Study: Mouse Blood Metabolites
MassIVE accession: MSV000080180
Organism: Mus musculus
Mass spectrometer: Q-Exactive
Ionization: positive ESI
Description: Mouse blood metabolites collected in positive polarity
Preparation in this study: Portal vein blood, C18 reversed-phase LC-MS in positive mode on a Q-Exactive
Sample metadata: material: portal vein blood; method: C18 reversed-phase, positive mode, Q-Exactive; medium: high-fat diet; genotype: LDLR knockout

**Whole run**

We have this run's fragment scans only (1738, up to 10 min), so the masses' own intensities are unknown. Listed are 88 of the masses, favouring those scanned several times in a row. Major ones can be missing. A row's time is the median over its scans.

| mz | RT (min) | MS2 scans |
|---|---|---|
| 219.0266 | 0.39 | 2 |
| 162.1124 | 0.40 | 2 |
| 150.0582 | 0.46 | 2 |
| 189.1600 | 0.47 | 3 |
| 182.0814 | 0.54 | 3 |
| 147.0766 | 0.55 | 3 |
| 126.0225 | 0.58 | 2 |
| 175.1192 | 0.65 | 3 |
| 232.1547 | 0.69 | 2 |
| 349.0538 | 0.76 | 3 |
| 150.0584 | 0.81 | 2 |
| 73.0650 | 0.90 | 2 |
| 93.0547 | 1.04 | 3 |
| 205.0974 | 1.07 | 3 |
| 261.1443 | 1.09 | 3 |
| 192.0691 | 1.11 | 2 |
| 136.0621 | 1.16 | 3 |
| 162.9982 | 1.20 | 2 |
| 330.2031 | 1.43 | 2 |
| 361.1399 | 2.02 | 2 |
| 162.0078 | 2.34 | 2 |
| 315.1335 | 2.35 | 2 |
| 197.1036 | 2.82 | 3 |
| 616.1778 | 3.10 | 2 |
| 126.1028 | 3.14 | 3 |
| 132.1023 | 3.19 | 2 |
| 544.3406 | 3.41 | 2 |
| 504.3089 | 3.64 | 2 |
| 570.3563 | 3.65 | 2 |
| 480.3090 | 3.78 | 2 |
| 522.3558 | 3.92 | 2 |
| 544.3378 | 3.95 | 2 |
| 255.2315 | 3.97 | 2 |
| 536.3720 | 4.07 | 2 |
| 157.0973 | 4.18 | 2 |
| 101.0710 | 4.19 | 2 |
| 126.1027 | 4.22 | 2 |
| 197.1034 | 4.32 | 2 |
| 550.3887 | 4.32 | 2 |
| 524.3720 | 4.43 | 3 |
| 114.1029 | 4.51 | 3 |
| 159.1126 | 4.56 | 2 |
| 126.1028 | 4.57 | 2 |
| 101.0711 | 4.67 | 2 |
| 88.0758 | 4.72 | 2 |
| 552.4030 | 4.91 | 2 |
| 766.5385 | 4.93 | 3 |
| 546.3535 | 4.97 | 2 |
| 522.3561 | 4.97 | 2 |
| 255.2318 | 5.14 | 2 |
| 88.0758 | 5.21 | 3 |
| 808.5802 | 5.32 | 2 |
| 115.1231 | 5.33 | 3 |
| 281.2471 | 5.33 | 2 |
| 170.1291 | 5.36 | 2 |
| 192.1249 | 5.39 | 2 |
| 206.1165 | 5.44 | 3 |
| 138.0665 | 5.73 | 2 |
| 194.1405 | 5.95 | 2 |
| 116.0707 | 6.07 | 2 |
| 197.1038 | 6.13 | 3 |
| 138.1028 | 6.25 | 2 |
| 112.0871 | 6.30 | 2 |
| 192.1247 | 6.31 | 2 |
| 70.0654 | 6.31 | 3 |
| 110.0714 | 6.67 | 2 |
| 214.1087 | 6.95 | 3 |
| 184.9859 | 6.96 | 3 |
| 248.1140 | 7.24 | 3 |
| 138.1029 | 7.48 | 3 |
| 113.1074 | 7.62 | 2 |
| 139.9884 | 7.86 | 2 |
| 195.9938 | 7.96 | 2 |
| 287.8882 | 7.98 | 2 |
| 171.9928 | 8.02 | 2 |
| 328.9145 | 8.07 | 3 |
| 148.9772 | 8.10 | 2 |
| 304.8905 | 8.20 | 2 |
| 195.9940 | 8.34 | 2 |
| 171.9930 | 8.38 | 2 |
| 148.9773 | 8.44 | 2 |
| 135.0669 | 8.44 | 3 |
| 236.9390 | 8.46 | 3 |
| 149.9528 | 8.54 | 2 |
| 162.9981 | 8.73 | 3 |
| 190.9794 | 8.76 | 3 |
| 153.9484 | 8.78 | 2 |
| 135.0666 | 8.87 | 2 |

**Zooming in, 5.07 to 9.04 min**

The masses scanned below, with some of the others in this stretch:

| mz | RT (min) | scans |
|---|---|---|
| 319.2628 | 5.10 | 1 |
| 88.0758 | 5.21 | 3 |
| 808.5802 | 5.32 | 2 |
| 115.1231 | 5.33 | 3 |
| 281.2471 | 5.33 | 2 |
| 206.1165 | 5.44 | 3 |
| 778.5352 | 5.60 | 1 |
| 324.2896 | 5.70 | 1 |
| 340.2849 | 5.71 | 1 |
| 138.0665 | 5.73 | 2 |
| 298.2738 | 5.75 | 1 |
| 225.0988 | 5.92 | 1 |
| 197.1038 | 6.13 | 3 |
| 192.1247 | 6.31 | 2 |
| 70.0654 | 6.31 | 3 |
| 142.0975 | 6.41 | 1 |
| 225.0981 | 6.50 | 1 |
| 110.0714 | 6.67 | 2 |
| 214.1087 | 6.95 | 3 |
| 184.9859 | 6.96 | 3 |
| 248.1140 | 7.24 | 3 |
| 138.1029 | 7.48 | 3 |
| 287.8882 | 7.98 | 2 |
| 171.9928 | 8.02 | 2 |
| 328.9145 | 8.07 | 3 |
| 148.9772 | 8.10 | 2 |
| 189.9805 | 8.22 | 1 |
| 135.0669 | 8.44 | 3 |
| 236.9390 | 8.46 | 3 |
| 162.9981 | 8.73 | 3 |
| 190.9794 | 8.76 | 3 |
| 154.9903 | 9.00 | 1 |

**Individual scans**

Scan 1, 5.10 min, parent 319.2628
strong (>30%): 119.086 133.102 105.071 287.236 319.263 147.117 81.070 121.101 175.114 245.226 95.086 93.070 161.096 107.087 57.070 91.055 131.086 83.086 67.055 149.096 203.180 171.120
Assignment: Ion formula C21H35O2+; adduct and structure open. (p = 0.99).
Fragment ions:
  57.070 C4H9+
  67.055 C5H7+
  81.070 C6H9+
  83.086 C6H11+
  91.055 C7H7+
  93.070 C7H9+
  95.086 C7H11+
  119.086 C9H11+
  121.101 C9H13+
  131.086 C10H11+
  133.102 C10H13+
  147.117 C11H15+
  149.096 C10H13O+
  161.096 C11H13O+
  203.180 C15H23+
  245.226 C18H29+
  287.236 C20H31O+
  319.263 C21H35O2+ precursor

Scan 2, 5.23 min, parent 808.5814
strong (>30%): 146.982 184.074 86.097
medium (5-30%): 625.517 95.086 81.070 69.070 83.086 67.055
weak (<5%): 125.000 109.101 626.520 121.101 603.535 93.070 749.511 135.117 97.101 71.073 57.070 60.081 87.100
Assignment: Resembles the [M+Na]+ spectrum of PC 34:1 (m/z 782.5670); the precursor differs by +C2H2. (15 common, 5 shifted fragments) That gives C44H84NO8P ([M+Na]+). The formula is firmer than the structure.
Fragment ions:
  81.070 C6H9+
  83.086 C6H11+
  86.097 C5H12N+
  95.086 C7H11+
  97.101 C7H13+
  109.101 C8H13+
  121.101 C9H13+
  135.117 C10H15+
  146.982 C2H5NaO4P+
  749.511 C41H75NaO8P+

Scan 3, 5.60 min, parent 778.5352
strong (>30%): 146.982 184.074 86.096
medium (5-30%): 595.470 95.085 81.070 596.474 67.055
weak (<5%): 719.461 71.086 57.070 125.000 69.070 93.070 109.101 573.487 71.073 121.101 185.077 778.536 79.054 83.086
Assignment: C42H78NNaO8P+; most likely C42H78NO8P as [M+Na]+. No structure assigned. (p = 0.95). Class: Glycerophospholipids.
Fragment ions:
  57.070 C4H9+
  67.055 C5H7+
  69.070 C5H9+
  71.086 C5H11+
  81.070 C6H9+
  86.096 C5H12N+
  95.085 C7H11+
  146.982 C2H5NaO4P+
  719.461 C39H69NaO8P+
  778.536 C42H78NNaO8P+ precursor

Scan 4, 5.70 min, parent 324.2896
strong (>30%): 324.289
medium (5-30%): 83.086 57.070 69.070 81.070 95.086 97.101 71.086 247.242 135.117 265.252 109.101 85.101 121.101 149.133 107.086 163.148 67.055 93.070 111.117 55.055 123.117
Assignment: Ion formula C20H38NO2+; adduct and structure open. (p = 1.00).
Fragment ions:
  55.055 C4H7+
  57.070 C4H9+
  67.055 C5H7+
  69.070 C5H9+
  71.086 C5H11+
  81.070 C6H9+
  83.086 C6H11+
  85.101 C6H13+
  93.070 C7H9+
  95.086 C7H11+
  97.101 C7H13+
  107.086 C8H11+
  109.101 C8H13+
  111.117 C8H15+
  121.101 C9H13+
  123.117 C9H15+
  135.117 C10H15+
  149.133 C11H17+
  163.148 C12H19+
  247.242 C18H31+
  265.252 C18H33O+
  324.289 C20H38NO2+ precursor

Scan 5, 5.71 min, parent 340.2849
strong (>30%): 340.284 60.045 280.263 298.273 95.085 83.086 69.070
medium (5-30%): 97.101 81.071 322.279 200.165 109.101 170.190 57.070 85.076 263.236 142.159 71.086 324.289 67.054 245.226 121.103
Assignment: Ion formula C20H38NO3+; adduct and structure open. (p = 1.00).
Fragment ions:
  57.070 C4H9+
  60.045 C2H6NO+
  67.054 C5H7+
  69.070 C5H9+
  71.086 C5H11+
  81.071 C6H9+
  83.086 C6H11+
  95.085 C7H11+
  97.101 C7H13+
  109.101 C8H13+
  142.159 C9H20N+
  170.190 C11H24N+
  200.165 C11H22NO2+
  245.226 C18H29+
  263.236 C18H31O+
  280.263 C18H34NO+
  298.273 C18H36NO2+
  340.284 C20H38NO3+ precursor

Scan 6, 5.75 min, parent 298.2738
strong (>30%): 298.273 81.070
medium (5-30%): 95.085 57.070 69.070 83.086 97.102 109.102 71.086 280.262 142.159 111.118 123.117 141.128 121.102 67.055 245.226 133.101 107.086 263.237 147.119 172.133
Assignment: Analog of FA 18:2; mass difference +17.0265, +H3N. 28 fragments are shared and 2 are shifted. That gives C18H36NO2+. Treat the relationship as a lead only.
Fragment ions:
  57.070 C4H9+
  67.055 C5H7+
  69.070 C5H9+
  71.086 C5H11+
  81.070 C6H9+
  83.086 C6H11+
  95.085 C7H11+
  97.102 C7H13+
  107.086 C8H11+
  121.102 C9H13+
  123.117 C9H15+
  133.101 C10H13+
  142.159 C9H20N+
  245.226 C18H29+
  263.237 C18H31O+
  280.262 C18H34NO+
  298.273 C18H36NO2+ precursor

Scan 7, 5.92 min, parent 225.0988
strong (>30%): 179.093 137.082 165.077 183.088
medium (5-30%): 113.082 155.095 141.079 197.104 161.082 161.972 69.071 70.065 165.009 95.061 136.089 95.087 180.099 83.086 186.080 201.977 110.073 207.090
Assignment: C9H13N4O3+; most likely C9H12N4O3 as [M+H]+. No structure assigned. (p = 0.77).
Fragment ions:
  69.071 C5H9+
  70.065 C4H8N+
  83.086 C6H11+
  95.061 C5H7N2+
  95.087 C7H11+
  113.082 C4H9N4+
  137.082 C6H9N4+
  161.082 C8H9N4+
  165.077 C7H9N4O+
  179.093 C8H11N4O+
  183.088 C7H11N4O2+
  197.104 C8H13N4O2+

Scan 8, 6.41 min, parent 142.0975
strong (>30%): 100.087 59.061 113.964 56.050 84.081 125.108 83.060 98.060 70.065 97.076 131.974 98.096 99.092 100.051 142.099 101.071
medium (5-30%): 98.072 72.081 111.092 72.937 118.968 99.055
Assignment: Ion formula C6H12N3O+; adduct and structure open. (p = 0.98).
Fragment ions:
  56.050 C3H6N+
  59.061 C2H7N2+
  70.065 C4H8N+
  72.081 C4H10N+
  83.060 C4H7N2+
  84.081 C5H10N+
  97.076 C5H9N2+
  98.060 C5H8NO+
  98.072 C4H8N3+
  99.055 C4H7N2O+
  99.092 C5H11N2+
  100.051 C3H6N3O+
  100.087 C4H10N3+
  101.071 C4H9N2O+

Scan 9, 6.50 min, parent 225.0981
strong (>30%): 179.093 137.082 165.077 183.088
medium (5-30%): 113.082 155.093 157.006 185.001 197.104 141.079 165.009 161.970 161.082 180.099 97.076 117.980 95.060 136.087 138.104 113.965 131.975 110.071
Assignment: C9H13N4O3+; most likely C9H12N4O3 as [M+H]+. No structure assigned. (p = 0.77).
Fragment ions:
  95.060 C5H7N2+
  97.076 C5H9N2+
  110.071 C5H8N3+
  113.082 C4H9N4+
  136.087 C7H10N3+
  137.082 C6H9N4+
  155.093 C6H11N4O+
  161.082 C8H9N4+
  165.077 C7H9N4O+
  179.093 C8H11N4O+
  183.088 C7H11N4O2+
  197.104 C8H13N4O2+

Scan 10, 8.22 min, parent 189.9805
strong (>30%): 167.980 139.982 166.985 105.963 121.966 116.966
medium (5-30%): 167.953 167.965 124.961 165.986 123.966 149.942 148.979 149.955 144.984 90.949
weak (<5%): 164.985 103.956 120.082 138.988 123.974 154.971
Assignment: Reads as inorganic or metal-containing ion. (p = 0.80)

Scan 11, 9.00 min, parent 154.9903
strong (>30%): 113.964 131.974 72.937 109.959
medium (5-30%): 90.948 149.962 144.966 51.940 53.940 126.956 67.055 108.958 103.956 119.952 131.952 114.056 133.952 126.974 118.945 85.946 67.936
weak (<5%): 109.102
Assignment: Reads as inorganic or metal-containing ion. (p = 0.80)

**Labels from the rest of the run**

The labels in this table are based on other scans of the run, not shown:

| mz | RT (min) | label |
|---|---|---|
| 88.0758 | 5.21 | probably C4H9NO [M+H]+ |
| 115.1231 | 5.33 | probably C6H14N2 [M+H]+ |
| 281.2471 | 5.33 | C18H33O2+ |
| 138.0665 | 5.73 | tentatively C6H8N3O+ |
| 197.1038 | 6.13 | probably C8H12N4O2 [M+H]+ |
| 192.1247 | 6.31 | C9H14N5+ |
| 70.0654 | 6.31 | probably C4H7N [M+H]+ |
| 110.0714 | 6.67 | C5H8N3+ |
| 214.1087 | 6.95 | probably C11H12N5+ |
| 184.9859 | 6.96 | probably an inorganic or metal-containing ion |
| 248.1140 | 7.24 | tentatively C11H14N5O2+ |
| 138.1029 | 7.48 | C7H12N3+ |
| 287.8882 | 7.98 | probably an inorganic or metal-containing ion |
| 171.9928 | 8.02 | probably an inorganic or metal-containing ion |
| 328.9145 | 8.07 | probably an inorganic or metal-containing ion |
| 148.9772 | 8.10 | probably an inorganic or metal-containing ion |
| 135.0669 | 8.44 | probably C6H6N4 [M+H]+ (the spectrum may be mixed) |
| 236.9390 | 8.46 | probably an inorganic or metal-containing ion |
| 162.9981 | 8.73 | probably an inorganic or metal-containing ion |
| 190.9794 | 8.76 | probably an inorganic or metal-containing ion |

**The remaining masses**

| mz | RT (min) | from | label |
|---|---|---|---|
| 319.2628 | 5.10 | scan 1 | C21H35O2+ |
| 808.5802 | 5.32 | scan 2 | probably C44H84NO8P [M+Na]+ |
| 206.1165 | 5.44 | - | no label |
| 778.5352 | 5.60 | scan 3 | probably C42H78NO8P [M+Na]+ |
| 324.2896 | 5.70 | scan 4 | C20H38NO2+ |
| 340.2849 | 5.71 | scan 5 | C20H38NO3+ |
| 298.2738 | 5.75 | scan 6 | C18H36NO2+ |
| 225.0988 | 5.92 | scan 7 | probably C9H12N4O3 [M+H]+ |
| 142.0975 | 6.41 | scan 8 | C6H12N3O+ |
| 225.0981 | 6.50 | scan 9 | probably C9H12N4O3 [M+H]+ |
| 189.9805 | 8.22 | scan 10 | probably an inorganic or metal-containing ion |
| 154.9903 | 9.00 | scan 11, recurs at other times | probably an inorganic or metal-containing ion (perhaps background, or a peak's tail) |